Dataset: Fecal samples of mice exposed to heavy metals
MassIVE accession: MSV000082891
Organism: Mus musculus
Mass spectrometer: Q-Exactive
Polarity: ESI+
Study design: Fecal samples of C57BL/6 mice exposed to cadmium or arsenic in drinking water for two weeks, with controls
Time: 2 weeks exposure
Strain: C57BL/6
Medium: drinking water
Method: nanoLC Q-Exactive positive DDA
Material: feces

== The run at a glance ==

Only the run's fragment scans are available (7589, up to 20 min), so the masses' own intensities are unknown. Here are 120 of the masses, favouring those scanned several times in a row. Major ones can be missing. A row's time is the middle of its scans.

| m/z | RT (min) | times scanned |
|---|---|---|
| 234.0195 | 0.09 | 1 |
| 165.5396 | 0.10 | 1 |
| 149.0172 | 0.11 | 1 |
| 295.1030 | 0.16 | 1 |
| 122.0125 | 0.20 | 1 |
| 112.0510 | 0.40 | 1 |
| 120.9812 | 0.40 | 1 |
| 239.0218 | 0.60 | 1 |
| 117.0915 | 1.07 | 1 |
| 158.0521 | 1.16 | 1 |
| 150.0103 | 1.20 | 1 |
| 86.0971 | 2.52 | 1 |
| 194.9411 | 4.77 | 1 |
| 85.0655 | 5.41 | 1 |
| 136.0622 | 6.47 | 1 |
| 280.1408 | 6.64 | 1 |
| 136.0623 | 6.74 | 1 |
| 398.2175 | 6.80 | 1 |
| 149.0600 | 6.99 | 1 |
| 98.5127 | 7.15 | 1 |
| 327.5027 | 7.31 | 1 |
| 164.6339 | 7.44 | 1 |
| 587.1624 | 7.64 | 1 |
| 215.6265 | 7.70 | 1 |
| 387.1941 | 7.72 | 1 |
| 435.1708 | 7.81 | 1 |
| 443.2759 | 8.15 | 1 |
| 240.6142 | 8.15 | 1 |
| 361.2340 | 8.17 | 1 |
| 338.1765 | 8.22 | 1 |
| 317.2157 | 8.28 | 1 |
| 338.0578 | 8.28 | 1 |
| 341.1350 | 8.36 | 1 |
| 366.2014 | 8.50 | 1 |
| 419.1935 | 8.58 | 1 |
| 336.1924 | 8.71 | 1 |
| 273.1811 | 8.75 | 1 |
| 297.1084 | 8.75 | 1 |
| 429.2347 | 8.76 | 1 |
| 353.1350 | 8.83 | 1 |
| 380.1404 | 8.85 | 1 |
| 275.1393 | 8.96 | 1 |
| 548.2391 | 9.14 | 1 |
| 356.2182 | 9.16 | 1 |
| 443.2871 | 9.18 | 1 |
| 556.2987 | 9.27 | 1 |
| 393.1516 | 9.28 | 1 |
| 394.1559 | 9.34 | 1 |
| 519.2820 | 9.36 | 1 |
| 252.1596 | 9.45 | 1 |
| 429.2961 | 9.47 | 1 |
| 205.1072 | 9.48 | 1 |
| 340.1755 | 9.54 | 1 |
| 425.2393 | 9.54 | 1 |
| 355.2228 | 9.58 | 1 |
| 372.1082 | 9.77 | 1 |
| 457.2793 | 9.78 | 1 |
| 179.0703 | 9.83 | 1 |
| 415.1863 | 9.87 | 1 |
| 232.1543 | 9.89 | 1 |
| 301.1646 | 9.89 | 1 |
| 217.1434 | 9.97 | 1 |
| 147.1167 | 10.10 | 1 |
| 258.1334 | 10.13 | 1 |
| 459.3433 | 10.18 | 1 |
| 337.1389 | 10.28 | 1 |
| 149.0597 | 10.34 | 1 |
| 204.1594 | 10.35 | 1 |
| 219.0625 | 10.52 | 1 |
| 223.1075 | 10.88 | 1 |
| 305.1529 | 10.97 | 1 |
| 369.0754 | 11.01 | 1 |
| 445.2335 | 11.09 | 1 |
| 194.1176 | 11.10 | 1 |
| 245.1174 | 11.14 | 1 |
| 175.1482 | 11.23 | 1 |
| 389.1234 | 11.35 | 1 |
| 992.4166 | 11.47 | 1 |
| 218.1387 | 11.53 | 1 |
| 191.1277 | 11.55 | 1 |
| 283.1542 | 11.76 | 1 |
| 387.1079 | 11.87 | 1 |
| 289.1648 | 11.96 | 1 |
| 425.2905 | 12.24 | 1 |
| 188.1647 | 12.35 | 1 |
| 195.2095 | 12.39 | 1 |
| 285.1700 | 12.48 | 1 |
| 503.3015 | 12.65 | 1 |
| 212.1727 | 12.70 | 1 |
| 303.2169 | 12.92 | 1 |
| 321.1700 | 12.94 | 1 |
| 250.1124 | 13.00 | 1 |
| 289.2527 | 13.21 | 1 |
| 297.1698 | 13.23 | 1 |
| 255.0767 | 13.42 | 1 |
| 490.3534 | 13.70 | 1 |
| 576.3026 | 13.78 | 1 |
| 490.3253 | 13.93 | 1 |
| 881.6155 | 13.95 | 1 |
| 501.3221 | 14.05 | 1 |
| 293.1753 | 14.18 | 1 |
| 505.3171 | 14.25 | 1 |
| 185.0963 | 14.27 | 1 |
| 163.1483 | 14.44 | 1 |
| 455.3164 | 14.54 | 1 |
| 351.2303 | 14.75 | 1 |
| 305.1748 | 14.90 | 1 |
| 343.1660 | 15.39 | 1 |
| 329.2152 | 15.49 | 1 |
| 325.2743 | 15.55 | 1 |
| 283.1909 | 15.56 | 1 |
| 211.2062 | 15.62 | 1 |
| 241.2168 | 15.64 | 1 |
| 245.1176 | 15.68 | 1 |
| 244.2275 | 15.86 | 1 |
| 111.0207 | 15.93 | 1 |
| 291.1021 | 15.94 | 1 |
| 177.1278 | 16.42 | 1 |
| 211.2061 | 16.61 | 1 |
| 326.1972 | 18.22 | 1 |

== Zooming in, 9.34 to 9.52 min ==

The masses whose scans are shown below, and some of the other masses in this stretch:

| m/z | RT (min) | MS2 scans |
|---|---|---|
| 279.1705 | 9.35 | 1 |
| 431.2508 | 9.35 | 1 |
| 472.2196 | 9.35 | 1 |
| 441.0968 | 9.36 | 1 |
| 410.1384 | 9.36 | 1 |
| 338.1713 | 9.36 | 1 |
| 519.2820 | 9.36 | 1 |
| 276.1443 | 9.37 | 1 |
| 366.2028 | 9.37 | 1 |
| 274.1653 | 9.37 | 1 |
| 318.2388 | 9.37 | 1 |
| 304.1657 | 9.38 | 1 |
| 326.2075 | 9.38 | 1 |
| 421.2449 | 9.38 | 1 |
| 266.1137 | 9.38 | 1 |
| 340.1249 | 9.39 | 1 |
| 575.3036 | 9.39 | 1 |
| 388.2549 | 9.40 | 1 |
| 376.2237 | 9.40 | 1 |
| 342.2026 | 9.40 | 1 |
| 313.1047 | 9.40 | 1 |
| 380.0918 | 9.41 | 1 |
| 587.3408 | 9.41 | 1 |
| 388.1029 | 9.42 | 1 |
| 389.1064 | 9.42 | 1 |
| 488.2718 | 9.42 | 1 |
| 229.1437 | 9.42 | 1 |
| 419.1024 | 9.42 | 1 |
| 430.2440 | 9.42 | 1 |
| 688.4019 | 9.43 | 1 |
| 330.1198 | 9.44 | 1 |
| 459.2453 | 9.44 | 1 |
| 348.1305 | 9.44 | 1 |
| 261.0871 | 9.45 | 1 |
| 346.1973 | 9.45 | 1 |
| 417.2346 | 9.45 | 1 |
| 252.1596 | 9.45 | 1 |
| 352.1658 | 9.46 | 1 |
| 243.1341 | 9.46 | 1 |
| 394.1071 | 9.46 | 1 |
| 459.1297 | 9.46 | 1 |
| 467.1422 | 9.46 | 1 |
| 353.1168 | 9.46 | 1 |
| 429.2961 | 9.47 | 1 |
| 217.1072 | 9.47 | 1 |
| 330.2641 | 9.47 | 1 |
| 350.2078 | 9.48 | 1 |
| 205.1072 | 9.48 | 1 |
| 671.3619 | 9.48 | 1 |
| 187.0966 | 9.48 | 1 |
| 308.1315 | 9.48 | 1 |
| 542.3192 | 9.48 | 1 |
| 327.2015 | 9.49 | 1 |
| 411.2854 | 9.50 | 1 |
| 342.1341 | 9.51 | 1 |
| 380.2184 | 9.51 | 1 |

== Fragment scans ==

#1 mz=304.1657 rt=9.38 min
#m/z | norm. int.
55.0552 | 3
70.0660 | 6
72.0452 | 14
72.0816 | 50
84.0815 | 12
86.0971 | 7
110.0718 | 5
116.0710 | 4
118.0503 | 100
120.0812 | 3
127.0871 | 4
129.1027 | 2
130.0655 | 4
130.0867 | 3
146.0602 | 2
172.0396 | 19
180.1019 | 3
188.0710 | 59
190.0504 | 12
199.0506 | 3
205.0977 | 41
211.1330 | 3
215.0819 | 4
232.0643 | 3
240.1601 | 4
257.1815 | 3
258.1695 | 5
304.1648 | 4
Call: [M+H]+ of C16H21N3O3; probably Val-trp, CC(C)C(N)C(=O)NC(Cc1c[nH]c2ccccc12)C(=O)O or a near isomer. Estimated probability 0.84.
Annotated peaks:
  70.0660: C4H8N+
  72.0452: C3H6NO+
  72.0816: C4H10N+
  84.0815: C5H10N+
  86.0971: C5H12N+
  110.0718: C5H8N3+
  116.0710: C5H10NO2+
  118.0503: C4H8NO3+
  172.0396: C10H6NO2+
  188.0710: C11H10NO2+
  190.0504: C10H8NO3+
  205.0977: C11H13N2O2+ (C5H9NO lost)
  304.1648: C16H22N3O3+ precursor

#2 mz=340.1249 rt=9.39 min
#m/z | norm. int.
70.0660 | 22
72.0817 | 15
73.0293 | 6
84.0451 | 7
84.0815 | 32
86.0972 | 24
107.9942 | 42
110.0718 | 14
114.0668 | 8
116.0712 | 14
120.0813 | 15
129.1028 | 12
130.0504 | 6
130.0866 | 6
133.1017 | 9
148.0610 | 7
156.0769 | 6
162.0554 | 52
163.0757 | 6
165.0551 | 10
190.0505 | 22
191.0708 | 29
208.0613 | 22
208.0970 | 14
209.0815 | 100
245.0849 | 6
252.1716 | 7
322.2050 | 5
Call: Ion formula probably C13H18N5O6+. A better scan would help confirm this. Estimated probability 0.59.
Annotated peaks:
  70.0660: C4H8N+
  72.0817: C4H10N+
  73.0293: C3H5O2+
  84.0451: C4H6NO+
  84.0815: C5H10N+
  86.0972: C5H12N+
  107.9942: CH2NO5+
  110.0718: C5H8N3+
  114.0668: C4H8N3O+
  116.0712: C5H10NO2+
  120.0813: C8H10N+
  129.1028: C6H13N2O+
  130.0504: C5H8NO3+
  130.0866: C6H12NO2+
  133.1017: C10H13+
  148.0610: C5H10NO4+
  156.0769: C6H10N3O2+
  162.0554: C9H8NO2+
  163.0757: C10H11O2+
  165.0551: C9H9O3+
  190.0505: C10H8NO3+
  208.0613: C10H10NO4+
  208.0970: C11H14NO3+

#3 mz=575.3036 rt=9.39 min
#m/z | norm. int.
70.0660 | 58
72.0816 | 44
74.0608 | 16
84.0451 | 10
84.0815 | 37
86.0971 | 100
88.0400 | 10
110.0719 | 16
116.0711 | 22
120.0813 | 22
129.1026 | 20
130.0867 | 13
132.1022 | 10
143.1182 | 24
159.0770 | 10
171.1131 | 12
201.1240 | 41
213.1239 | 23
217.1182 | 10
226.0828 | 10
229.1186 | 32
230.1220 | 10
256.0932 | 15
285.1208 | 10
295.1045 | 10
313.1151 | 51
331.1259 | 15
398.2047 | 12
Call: Ion C24H43N6O10+, likely [M+H]+ of C24H42N6O10; structure open. A better scan would help confirm this. Estimated probability 0.81.
Annotated peaks:
  70.0660: C4H8N+
  72.0816: C4H10N+
  74.0608: C3H8NO+
  84.0451: C4H6NO+
  84.0815: C5H10N+
  86.0971: C5H12N+
  88.0400: C3H6NO2+
  110.0719: C5H8N3+
  116.0711: C5H10NO2+
  120.0813: C8H10N+
  129.1026: C6H13N2O+
  130.0867: C6H12NO2+
  132.1022: C6H14NO2+
  143.1182: C7H15N2O+
  159.0770: C6H11N2O3+
  171.1131: C8H15N2O2+
  201.1240: C9H17N2O3+
  213.1239: C10H17N2O3+
  226.0828: C9H12N3O4+
  229.1186: C10H17N2O4+
  256.0932: C10H14N3O5+
  285.1208: C11H17N4O5+
  331.1259: C12H19N4O7+

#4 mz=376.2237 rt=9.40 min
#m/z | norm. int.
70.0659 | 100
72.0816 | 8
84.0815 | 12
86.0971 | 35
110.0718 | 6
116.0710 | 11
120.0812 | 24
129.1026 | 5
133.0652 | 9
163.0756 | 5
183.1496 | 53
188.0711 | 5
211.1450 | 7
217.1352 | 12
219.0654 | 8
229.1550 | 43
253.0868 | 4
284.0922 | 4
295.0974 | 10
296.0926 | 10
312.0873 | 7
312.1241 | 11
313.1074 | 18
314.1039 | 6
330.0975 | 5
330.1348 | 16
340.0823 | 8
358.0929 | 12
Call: Ion C20H30N3O4+, likely [M+H]+ of C20H29N3O4; structure open. Estimated probability 0.82.
Structure candidates for C20H29N3O4 [M+H]+, most likely first:
  Phe-Pro-Ile, CCC(C)C(NC(=O)C1CCCN1C(=O)C(N)Cc1ccccc1)C(=O)O 19%
  Leu-Pro-Phe, CC(C)CC(N)C(=O)N1CCCC1C(=O)NC(Cc1ccccc1)C(=O)O 11%
  Ile-Pro-Phe, CCC(C)C(N)C(=O)N1CCCC1C(=O)NC(Cc1ccccc1)C(=O)O 8%
  other 62%
Annotated peaks:
  70.0659: C4H8N+
  72.0816: C4H10N+
  84.0815: C5H10N+
  86.0971: C5H12N+
  110.0718: C5H8N3+
  116.0710: C5H10NO2+
  120.0812: C8H10N+
  129.1026: C6H13N2O+
  133.0652: C9H9O+
  163.0756: C10H11O2+
  183.1496: C10H19N2O+
  188.0711: C11H10NO2+
  211.1450: C11H19N2O2+
  217.1352: C13H17N2O+
  219.0654: C12H11O4+
  229.1550: C11H21N2O3+

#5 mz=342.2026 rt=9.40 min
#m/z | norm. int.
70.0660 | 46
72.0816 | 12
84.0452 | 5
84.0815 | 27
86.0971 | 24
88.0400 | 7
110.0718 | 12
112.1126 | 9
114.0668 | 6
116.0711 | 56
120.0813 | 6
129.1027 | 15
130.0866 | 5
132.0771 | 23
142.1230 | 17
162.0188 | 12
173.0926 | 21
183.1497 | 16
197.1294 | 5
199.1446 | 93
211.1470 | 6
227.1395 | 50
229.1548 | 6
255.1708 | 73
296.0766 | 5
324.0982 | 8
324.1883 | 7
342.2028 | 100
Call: Ion C16H28N3O5+, likely [M+H]+ of C16H27N3O5; structure open. A better scan would help confirm this. Estimated probability 0.91.
Annotated peaks:
  70.0660: C4H8N+
  72.0816: C4H10N+
  84.0452: C4H6NO+
  84.0815: C5H10N+
  86.0971: C5H12N+
  88.0400: C3H6NO2+
  110.0718: C5H8N3+
  112.1126: C7H14N+
  114.0668: C4H8N3O+
  116.0711: C5H10NO2+
  120.0813: C8H10N+
  129.1027: C6H13N2O+
  130.0866: C6H12NO2+
  132.0771: C4H10N3O2+
  142.1230: C8H16NO+
  173.0926: C7H13N2O3+
  183.1497: C10H19N2O+
  197.1294: C10H17N2O2+
  199.1446: C10H19N2O2+
  227.1395: C11H19N2O3+
  229.1548: C11H21N2O3+
  255.1708: C13H23N2O3+ (C3H5NO2 lost)
  342.2028: C16H28N3O5+ precursor

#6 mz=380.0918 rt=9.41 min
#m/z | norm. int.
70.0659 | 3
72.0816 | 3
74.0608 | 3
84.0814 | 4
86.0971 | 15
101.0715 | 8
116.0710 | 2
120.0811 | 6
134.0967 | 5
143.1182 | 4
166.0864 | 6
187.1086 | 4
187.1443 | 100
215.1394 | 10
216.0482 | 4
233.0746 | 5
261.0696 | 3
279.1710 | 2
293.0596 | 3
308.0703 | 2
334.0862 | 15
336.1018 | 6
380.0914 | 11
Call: Mass differences fit CH2O2 to 334.0862. Low-mass fragments fit 120.0811 C8H10N+, 101.0715 C4H9N2O+, 86.0971 C5H12N+.

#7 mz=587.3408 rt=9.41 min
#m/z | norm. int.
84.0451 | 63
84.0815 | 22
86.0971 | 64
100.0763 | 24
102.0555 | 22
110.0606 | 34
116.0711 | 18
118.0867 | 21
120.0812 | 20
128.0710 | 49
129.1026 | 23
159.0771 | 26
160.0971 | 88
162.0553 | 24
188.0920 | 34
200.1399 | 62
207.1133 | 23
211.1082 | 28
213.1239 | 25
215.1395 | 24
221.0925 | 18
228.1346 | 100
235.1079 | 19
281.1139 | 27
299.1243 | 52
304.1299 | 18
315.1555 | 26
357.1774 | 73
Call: Ion C26H47N6O9+, likely [M+H]+ of C26H46N6O9; structure open. Estimated probability 0.77.
Annotated peaks:
  84.0451: C4H6NO+
  84.0815: C5H10N+
  86.0971: C5H12N+
  100.0763: C5H10NO+
  102.0555: C4H8NO2+
  110.0606: C6H8NO+
  116.0711: C5H10NO2+
  118.0867: C5H12NO2+
  120.0812: C8H10N+
  128.0710: C6H10NO2+
  129.1026: C6H13N2O+
  159.0771: C6H11N2O3+
  160.0971: C7H14NO3+
  162.0553: C9H8NO2+
  188.0920: C8H14NO4+
  200.1399: C9H18N3O2+
  207.1133: C11H15N2O2+
  211.1082: C10H15N2O3+
  213.1239: C10H17N2O3+
  215.1395: C10H19N2O3+
  221.0925: C11H13N2O3+
  228.1346: C10H18N3O3+
  235.1079: C12H15N2O3+
  281.1139: C13H17N2O5+
  299.1243: C13H19N2O6+
  304.1299: C15H18N3O4+
  315.1555: C14H23N2O6+
  357.1774: C15H25N4O6+

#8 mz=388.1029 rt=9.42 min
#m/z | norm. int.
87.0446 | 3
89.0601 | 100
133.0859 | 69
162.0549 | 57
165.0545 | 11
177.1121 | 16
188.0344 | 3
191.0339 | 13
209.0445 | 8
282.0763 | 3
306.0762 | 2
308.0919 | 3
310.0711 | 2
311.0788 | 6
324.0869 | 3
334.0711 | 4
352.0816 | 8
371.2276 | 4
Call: Ion formula probably C19H18NO8+. Estimated probability 0.51.
Annotated peaks:
  89.0601: C4H9O2+
  162.0549: C9H8NO2+
  165.0545: C9H9O3+
  191.0339: C10H7O4+
  209.0445: C10H9O5+
  311.0788: C14H15O8+ (C5H3N lost)
  334.0711: C19H12NO5+ (3 H2O lost)
  352.0816: C19H14NO6+ (2 H2O lost)

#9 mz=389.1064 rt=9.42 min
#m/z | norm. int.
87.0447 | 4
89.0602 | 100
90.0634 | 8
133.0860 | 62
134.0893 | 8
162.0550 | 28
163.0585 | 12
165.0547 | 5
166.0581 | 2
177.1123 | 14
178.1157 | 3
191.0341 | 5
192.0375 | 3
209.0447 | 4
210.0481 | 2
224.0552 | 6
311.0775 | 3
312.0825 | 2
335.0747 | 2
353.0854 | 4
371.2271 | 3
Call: Ion formula probably C19H18NO8+. What was isolated is the M+1 isotope of that ion. Estimated probability 0.76.

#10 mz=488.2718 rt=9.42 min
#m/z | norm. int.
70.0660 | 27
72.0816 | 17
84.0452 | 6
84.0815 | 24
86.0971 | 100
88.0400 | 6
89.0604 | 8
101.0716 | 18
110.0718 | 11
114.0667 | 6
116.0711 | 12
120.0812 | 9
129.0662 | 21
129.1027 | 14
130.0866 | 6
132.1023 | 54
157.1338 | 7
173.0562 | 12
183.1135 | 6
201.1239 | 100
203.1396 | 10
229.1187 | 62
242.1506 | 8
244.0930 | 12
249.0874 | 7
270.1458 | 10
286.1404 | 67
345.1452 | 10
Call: Ion C21H38N5O8+, likely [M+H]+ of C21H37N5O8; structure open. A better scan would help confirm this. Estimated probability 0.77.
Annotated peaks:
  70.0660: C4H8N+
  72.0816: C4H10N+
  84.0452: C4H6NO+
  84.0815: C5H10N+
  86.0971: C5H12N+
  88.0400: C3H6NO2+
  89.0604: C4H9O2+
  101.0716: C4H9N2O+
  110.0718: C5H8N3+
  114.0667: C4H8N3O+
  116.0711: C5H10NO2+
  120.0812: C8H10N+
  129.0662: C5H9N2O2+
  129.1027: C6H13N2O+
  130.0866: C6H12NO2+
  132.1023: C6H14NO2+
  157.1338: C8H17N2O+
  173.0562: C6H9N2O4+
  183.1135: C9H15N2O2+
  201.1239: C9H17N2O3+
  203.1396: C9H19N2O3+
  229.1187: C10H17N2O4+
  242.1506: C11H20N3O3+
  244.0930: C9H14N3O5+
  249.0874: C12H13N2O4+
  270.1458: C12H20N3O4+
  286.1404: C12H20N3O5+
  345.1452: C18H21N2O5+

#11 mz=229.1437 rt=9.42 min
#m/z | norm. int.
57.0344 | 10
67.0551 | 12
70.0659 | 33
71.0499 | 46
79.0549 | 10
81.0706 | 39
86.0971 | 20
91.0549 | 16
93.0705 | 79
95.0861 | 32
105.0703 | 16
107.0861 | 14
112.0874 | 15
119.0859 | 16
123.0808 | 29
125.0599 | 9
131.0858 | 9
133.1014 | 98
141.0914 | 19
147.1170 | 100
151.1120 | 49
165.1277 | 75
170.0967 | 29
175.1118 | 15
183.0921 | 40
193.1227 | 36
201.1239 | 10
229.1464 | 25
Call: Mass differences fit 2 H2O to 193.1227, 3 H2O to 175.1118, CH2O2 + H2O to 165.1277. Low-mass fragments fit 170.0967 C12H12N+, 112.0874 C5H10N3+, 107.0861 C8H11+, 95.0861 C7H11+, 93.0705 C7H9+, 86.0971 C5H12N+, 81.0706 C6H9+, 79.0549 C6H7+, 71.0499 C4H7O+, 70.0659 C4H8N+, 67.0551 C5H7+, 57.0344 C3H5O+.

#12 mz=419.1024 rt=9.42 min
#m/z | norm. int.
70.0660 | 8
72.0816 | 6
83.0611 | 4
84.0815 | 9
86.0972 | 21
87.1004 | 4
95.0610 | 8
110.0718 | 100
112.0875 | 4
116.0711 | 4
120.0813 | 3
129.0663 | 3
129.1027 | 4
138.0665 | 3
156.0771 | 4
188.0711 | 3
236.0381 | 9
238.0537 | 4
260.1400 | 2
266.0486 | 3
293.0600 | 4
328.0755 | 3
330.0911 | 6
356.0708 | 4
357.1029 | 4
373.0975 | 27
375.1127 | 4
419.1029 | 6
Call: Formula candidates: C16H13F2N8O4+, score 0.65; C18H19N4O6S+, score 0.34. Top candidate: [M+H]+ of C16H12F2N8O4. If C16H13F2N8O4+: fragment formulas: 373.0975 C15H11F2N8O2+, 356.0708 C15H8F2N7O2+, 330.0911 C14H10F2N7O+, 110.0718 C5H8N3+, 70.0660 C4H8N+. Mass differences fit CH2O2 to 373.0975.

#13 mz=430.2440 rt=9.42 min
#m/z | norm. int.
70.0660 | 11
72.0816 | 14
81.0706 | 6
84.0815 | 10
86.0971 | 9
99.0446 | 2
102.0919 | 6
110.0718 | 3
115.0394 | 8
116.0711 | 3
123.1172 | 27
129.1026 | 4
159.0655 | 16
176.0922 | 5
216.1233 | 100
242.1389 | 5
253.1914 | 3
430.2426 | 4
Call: [M+H]+ of C21H35NO8, probably COC(=O)CCC(=O)OCCN1C(C)(C)CC(OC(=O)CCC(=O)OC)CC1(C)C. Estimated probability 0.75.
Structure candidates for C21H35NO8 [M+H]+, most likely first:
  COC(=O)CCC(=O)OCCN1C(C)(C)CC(OC(=O)CCC(=O)OC)CC1(C)C 75%
  other 25%
Annotated peaks:
  70.0660: C4H8N+
  72.0816: C4H10N+
  81.0706: C6H9+
  84.0815: C5H10N+ tetrahydropyridinium (piperidine type)
  86.0971: C5H12N+
  102.0919: C5H12NO+
  115.0394: C5H7O3+
  123.1172: C9H15+
  159.0655: C7H11O4+
  176.0922: C7H14NO4+
  216.1233: C10H18NO4+
  242.1389: C12H20NO4+
  430.2426: C21H36NO8+ precursor

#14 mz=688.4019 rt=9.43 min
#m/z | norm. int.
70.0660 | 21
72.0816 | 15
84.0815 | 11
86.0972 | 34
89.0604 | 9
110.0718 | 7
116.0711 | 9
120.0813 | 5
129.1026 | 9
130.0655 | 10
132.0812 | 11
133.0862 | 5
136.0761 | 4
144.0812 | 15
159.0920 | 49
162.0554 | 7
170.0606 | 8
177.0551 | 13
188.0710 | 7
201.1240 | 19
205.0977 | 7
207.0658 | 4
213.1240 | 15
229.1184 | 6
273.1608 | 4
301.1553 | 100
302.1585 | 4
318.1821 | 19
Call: Low-mass fragments fit 159.0920 C10H11N2+, 144.0812 C10H10N+, 132.0812 C9H10N+, 130.0655 C9H8N+, 120.0813 C8H10N+, 116.0711 C5H10NO2+, 110.0718 C5H8N3+, 89.0604 C4H9O2+, 86.0972 C5H12N+, 84.0815 C5H10N+, 72.0816 C4H10N+, 70.0660 C4H8N+.

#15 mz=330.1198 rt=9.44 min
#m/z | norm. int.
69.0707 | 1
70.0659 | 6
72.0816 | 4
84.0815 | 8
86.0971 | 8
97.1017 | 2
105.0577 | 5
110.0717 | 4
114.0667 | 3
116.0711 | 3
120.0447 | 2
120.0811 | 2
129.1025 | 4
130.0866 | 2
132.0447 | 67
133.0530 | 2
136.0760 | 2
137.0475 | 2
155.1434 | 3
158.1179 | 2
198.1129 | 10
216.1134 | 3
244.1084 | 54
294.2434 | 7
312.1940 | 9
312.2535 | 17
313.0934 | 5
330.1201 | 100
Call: Formula candidates: C15H16N5O4+, score 0.40. Low-mass fragments fit 110.0717 C5H8N3+, 86.0971 C5H12N+, 84.0815 C5H10N+, 72.0816 C4H10N+, 70.0659 C4H8N+.

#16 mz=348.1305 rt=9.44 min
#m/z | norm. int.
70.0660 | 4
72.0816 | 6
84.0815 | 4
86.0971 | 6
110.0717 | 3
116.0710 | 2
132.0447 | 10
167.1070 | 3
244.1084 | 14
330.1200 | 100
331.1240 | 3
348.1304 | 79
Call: Elutes with scan 1, and together they fit one molecule, C16H21N3O3, as [M+H]+ there and [M+2Na-H]+ here. From this scan alone: Mass differences fit H2O to 330.1200. Low-mass fragments fit 86.0971 C5H12N+, 72.0816 C4H10N+.

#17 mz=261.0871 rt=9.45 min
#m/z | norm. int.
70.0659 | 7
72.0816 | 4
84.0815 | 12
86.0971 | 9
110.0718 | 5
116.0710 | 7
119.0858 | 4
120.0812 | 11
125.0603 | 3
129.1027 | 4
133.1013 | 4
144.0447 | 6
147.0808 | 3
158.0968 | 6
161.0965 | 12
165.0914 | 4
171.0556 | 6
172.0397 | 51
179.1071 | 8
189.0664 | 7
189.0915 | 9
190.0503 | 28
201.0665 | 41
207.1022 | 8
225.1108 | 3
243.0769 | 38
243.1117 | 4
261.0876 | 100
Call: [M+H]+ of C13H12N2O4; best candidate, uncertain: 3-[(2-oxo-1H-quinoline-4-carbonyl)amino]propanoic acid, O=C(O)CCNC(=O)c1cc(=O)[nH]c2ccccc12. Estimated probability 0.56.
Structure candidates for C13H12N2O4 [M+H]+, most likely first:
  3-[(2-oxo-1H-quinoline-4-carbonyl)amino]propanoic acid, O=C(O)CCNC(=O)c1cc(=O)[nH]c2ccccc12 56%
  other 44%
Annotated peaks:
  70.0659: C4H8N+
  119.0858: C9H11+
  120.0812: C8H10N+
  125.0603: C7H9O2+
  133.1013: C10H13+
  144.0447: C9H6NO+
  147.0808: C10H11O+
  158.0968: C11H12N+
  161.0965: C11H13O+ (C2N2O3 lost)
  165.0914: C10H13O2+ (C3N2O2 lost)
  171.0556: C10H7N2O+ (C3H6O3 lost)
  172.0397: C10H6NO2+ (C3H7NO2 lost)
  189.0664: C10H9N2O2+ (C3H4O2 lost)
  189.0915: C12H13O2+ (CN2O2 lost)
  190.0503: C10H8NO3+ (C3H5NO lost)
  201.0665: C11H9N2O2+ (C2H4O2 lost)
  243.0769: C13H11N2O3+ (H2O lost)
  261.0876: C13H13N2O4+ precursor

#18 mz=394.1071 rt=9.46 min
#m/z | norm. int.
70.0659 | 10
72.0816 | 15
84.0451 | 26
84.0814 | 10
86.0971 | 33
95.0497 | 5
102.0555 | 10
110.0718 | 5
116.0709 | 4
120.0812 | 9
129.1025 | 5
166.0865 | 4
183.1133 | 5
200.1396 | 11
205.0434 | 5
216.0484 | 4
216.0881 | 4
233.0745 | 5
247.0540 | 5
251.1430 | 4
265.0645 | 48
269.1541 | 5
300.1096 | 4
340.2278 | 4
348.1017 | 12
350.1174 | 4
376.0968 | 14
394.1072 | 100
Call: Ion formula probably C17H20N3O6S+. Estimated probability 0.56.
Annotated peaks:
  70.0659: C4H8N+
  72.0816: C4H10N+
  84.0451: C4H6NO+
  84.0814: C5H10N+
  86.0971: C5H12N+
  95.0497: C6H7O+
  102.0555: C4H8NO2+
  110.0718: C5H8N3+
  116.0709: C5H10NO2+
  120.0812: C8H10N+
  129.1025: C6H13N2O+
  166.0865: C9H12NO2+
  183.1133: C9H15N2O2+
  205.0434: C10H9N2OS+
  216.0484: C12H10NOS+
  216.0881: C9H14NO5+
  233.0745: C12H13N2OS+
  247.0540: C12H11N2O2S+
  265.0645: C12H13N2O3S+
  348.1017: C16H18N3O4S+ (CH2O2 lost)
  350.1174: C16H20N3O4S+ (CO2 lost)
  376.0968: C17H18N3O5S+ (H2O lost)
  394.1072: C17H20N3O6S+ precursor

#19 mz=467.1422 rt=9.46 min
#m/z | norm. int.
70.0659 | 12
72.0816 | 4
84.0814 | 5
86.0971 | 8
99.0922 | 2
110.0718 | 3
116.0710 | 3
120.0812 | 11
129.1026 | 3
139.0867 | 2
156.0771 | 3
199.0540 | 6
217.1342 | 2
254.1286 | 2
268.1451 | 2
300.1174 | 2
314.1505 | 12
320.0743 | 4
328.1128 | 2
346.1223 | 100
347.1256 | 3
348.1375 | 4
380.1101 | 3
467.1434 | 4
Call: Ion formula probably C20H27N4O5S2+. Estimated probability 0.60.
Annotated peaks:
  70.0659: C4H8N+
  84.0814: C5H10N+
  86.0971: C5H12N+
  120.0812: C8H10N+
  199.0540: C8H11N2O2S+
  314.1505: C17H20N3O3+
  346.1223: C17H20N3O3S+
  467.1434: C20H27N4O5S2+ precursor

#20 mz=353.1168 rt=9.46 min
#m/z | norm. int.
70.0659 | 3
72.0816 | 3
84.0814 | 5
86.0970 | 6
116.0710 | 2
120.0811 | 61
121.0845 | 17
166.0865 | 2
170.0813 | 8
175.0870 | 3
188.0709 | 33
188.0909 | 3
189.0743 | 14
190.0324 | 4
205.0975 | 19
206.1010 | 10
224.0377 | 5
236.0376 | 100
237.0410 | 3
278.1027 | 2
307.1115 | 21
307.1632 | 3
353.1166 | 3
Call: Ion formula probably C16H21N2O5S+. Estimated probability 0.64.
Structure candidates for C16H20N2O5S [M+H]+, most likely first:
  Benzylpenicilloic acid, CC1(C)SC(C(NC(=O)Cc2ccccc2)C(=O)O)NC1C(=O)O 17%
  other 83%
Annotated peaks:
  84.0814: C5H10N+
  86.0970: C5H12N+
  120.0811: C8H10N+
  170.0813: C8H12NO3+
  188.0709: C11H10NO2+
  205.0975: C11H13N2O2+
  206.1010: C12H16NS+
  224.0377: C10H10NO3S+
  236.0376: C11H10NO3S+
  307.1115: C15H19N2O3S+ (CH2O2 lost)
  353.1166: C16H21N2O5S+ precursor

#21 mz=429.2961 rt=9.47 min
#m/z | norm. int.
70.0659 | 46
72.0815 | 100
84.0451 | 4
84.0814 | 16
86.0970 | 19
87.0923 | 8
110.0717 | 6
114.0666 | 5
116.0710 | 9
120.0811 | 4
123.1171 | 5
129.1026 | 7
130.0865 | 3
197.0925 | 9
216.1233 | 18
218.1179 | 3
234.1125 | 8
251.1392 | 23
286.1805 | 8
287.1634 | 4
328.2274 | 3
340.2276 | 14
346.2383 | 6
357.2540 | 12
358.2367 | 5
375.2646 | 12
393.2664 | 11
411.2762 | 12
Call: Ion C22H41N2O6+, likely [M+H]+ of C22H40N2O6; structure open. Estimated probability 0.80.
Annotated peaks:
  70.0659: C4H8N+
  72.0815: C4H10N+
  84.0814: C5H10N+
  86.0970: C5H12N+
  87.0923: C4H11N2+
  116.0710: C5H10NO2+
  120.0811: C8H10N+
  123.1171: C9H15+
  129.1026: C6H13N2O+
  197.0925: C9H13N2O3+
  216.1233: C10H18NO4+
  234.1125: C13H16NO3+
  340.2276: C22H30NO2+
  346.2383: C21H32NO3+
  357.2540: C22H33N2O2+
  375.2646: C22H35N2O3+ (3 H2O lost)

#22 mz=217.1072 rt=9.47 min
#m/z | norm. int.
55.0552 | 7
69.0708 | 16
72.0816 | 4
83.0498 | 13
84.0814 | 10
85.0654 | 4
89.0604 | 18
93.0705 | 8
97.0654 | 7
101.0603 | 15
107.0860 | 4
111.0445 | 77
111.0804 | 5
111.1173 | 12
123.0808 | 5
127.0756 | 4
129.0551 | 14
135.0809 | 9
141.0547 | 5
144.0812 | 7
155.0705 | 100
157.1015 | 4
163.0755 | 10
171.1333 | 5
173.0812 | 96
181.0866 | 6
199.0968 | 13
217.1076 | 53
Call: [M+H]+ of C10H16O5; best candidate, uncertain: Lactone G (AA-DEG), O=C1CCCCC(=O)OCCOCCO1. Estimated probability 0.64.
Structure candidates, most likely first:
  Lactone G (AA-DEG), O=C1CCCCC(=O)OCCOCCO1 as [M+H]+ 64%
  bis(2-hydroxyethyl) hexanedioate, O=C(CCCCC(=O)OCCO)OCCO as [M+H-H2O]+ 7%
  6-[2-(2-hydroxyethoxy)ethoxy]-6-oxohexanoic acid, O=C(O)CCCCC(=O)OCCOCCO as [M+H-H2O]+ 6%
  other 23%
Annotated peaks:
  55.0552: C4H7+
  69.0708: C5H9+
  83.0498: C5H7O+
  85.0654: C5H9O+
  89.0604: C4H9O2+
  93.0705: C7H9+
  97.0654: C6H9O+
  101.0603: C5H9O2+
  107.0860: C8H11+
  111.0445: C6H7O2+
  111.0804: C7H11O+
  111.1173: C8H15+
  123.0808: C8H11O+ (C2H6O4 lost)
  127.0756: C7H11O2+ (C3H6O3 lost)
  129.0551: C6H9O3+ (C4H8O2 lost)
  135.0809: C9H11O+
  141.0547: C7H9O3+ (C3H8O2 lost)
  155.0705: C8H11O3+ (C2H6O2 lost)
  163.0755: C10H11O2+ (3 H2O lost)
  173.0812: C8H13O4+ (C2H4O lost)
  181.0866: C10H13O3+ (2 H2O lost)
  199.0968: C10H15O4+ (H2O lost)
  217.1076: C10H17O5+ precursor

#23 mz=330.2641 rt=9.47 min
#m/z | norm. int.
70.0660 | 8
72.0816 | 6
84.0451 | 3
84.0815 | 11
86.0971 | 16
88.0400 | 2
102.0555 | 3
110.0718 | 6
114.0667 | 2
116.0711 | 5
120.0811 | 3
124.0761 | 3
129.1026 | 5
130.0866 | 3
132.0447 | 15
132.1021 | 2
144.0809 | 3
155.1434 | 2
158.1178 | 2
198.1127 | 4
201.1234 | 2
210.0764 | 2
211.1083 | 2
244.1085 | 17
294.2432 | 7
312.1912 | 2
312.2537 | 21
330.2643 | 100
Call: Ion C18H36NO4+, likely [M+H]+ of C18H35NO4; structure open. Estimated probability 0.84.
Structure candidates for C18H35NO4 [M+H]+, most likely first:
  2-(tridecylamino)pentanedioic acid, CCCCCCCCCCCCCNC(CCC(=O)O)C(=O)O 8%
  CCCCCCCCCCCCNC(C(=O)O)C(C)OC(C)=O 8%
  other 84%
Annotated peaks:
  70.0660: C4H8N+
  72.0816: C4H10N+
  84.0451: C4H6NO+
  84.0815: C5H10N+
  86.0971: C5H12N+
  88.0400: C3H6NO2+
  102.0555: C4H8NO2+
  116.0711: C5H10NO2+
  120.0811: C8H10N+
  124.0761: C7H10NO+
  130.0866: C6H12NO2+
  132.1021: C6H14NO2+
  144.0809: C10H10N+
  155.1434: C10H19O+
  158.1178: C8H16NO2+
  294.2432: C18H32NO2+ (2 H2O lost)
  312.2537: C18H34NO3+ (H2O lost)
  330.2643: C18H36NO4+ precursor

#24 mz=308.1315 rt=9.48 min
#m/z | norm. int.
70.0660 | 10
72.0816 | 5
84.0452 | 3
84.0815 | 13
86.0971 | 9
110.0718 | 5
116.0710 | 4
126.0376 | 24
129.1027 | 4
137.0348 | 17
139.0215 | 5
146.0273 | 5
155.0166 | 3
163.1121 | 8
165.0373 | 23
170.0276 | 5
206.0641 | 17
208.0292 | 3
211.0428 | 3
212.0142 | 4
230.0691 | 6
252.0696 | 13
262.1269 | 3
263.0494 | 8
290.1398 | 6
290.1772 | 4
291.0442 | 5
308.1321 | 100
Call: Formula candidates: C16H22NO3S+, score 0.61. Top candidate: [M+H]+ of C16H21NO3S. If C16H22NO3S+: fragments: 262.1269 C15H20NOS+, 252.0696 C12H14NO3S+, 211.0428 C10H11O3S+, 206.0641 C11H12NOS+, 170.0276 C7H8NO2S+, 165.0373 C9H9OS+, 163.1121 C11H15O+, 155.0166 C7H7O2S+, 146.0273 C5H8NO2S+, 139.0215 C7H7OS+, 126.0376 C6H8NS+, 116.0710 C5H10NO2+, 86.0971 C5H12N+, 84.0815 C5H10N+, 84.0452 C4H6NO+, 72.0816 C4H10N+, 70.0660 C4H8N+. Mass differences fit CH2O2 to 262.1269, C4H8 to 252.0696.

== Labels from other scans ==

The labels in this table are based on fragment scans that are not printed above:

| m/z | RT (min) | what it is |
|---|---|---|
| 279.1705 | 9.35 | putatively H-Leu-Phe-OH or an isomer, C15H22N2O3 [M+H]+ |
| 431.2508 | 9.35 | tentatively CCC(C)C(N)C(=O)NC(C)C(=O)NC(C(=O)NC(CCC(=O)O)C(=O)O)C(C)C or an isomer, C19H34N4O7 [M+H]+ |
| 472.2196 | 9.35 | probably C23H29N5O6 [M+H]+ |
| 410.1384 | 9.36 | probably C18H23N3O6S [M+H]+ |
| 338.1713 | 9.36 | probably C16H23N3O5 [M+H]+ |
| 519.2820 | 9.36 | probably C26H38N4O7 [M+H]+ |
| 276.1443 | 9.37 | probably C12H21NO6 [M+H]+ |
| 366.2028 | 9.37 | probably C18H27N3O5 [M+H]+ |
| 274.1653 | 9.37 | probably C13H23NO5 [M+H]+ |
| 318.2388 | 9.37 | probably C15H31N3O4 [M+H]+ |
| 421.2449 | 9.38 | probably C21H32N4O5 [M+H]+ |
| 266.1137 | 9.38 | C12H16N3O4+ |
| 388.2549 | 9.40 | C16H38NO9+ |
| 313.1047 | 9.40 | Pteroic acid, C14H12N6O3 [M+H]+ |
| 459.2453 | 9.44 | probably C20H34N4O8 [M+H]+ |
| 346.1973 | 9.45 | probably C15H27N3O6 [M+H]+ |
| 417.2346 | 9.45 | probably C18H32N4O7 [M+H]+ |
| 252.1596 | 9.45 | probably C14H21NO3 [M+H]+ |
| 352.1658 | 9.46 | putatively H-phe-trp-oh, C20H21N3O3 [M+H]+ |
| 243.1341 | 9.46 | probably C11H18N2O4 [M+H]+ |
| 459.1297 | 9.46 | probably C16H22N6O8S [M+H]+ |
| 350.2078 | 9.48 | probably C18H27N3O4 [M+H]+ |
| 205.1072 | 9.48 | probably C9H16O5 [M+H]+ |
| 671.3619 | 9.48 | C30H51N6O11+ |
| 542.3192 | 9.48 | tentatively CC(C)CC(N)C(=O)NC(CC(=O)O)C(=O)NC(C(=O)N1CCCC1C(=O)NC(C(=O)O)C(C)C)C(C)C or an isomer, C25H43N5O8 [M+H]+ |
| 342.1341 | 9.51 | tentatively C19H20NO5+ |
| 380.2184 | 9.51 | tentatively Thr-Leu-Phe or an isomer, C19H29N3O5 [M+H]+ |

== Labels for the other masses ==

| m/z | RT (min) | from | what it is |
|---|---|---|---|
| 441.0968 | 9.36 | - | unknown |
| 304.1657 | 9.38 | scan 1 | likely Val-trp or an isomer, C16H21N3O3 [M+H]+ |
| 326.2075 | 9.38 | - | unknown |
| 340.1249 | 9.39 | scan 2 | tentatively C13H18N5O6+ |
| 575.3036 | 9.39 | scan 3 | probably C24H42N6O10 [M+H]+ |
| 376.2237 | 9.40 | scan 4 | probably C20H29N3O4 [M+H]+ |
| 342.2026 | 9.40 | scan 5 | probably C16H27N3O5 [M+H]+ |
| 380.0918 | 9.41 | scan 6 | unknown |
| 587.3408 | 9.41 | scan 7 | probably C26H46N6O9 [M+H]+ |
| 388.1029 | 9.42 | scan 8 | tentatively C19H18NO8+ |
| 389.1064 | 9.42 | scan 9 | perhaps an isotope peak of C19H18NO8+ |
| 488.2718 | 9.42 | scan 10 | probably C21H37N5O8 [M+H]+ |
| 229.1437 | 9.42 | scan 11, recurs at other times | unknown (perhaps background, or a peak's tail) |
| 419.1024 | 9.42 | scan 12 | unknown |
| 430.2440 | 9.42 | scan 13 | likely COC(=O)CCC(=O)OCCN1C(C)(C)CC(OC(=O)CCC(=O)OC)CC1(C)C, C21H35NO8 [M+H]+, usually a lab contaminant |
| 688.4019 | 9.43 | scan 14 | unknown |
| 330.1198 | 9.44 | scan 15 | unknown |
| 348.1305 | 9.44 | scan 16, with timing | probably [M+2Na-H]+ of the molecule that gives 304.1657 (likely Val-trp or an isomer) |
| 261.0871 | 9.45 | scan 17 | tentatively 3-[(2-oxo-1H-quinoline-4-carbonyl)amino]propanoic acid, C13H12N2O4 [M+H]+ |
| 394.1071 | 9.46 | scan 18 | tentatively C17H20N3O6S+ |
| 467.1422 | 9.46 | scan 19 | tentatively C20H27N4O5S2+ |
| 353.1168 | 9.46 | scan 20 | tentatively C16H21N2O5S+ |
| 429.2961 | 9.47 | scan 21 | probably C22H40N2O6 [M+H]+ |
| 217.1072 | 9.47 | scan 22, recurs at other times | tentatively Lactone G (AA-DEG), C10H16O5 [M+H]+, usually a lab contaminant (perhaps background, or a peak's tail) |
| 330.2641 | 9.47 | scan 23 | probably C18H35NO4 [M+H]+ |
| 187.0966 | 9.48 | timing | probably [M+H-H2O]+ of the molecule that gives 205.1072 (C9H16O5) |
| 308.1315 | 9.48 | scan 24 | unknown |
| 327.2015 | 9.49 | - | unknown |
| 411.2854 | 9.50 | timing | probably [M+H-H2O]+ of the molecule that gives 429.2961 (C22H40N2O6) |

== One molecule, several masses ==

- At 9.38 min, 2 masses probably come from one molecule, likely Val-trp or an isomer (C16H21N3O3): 304.1657 [M+H]+ and 348.1305 [M+2Na-H]+.
- At 9.47 min, 2 masses probably come from one molecule, C22H40N2O6: 429.2961 [M+H]+ and 411.2854 [M+H-H2O]+.
- At 9.48 min, 2 masses probably come from one molecule, C9H16O5: 205.1072 [M+H]+ and 187.0966 [M+H-H2O]+.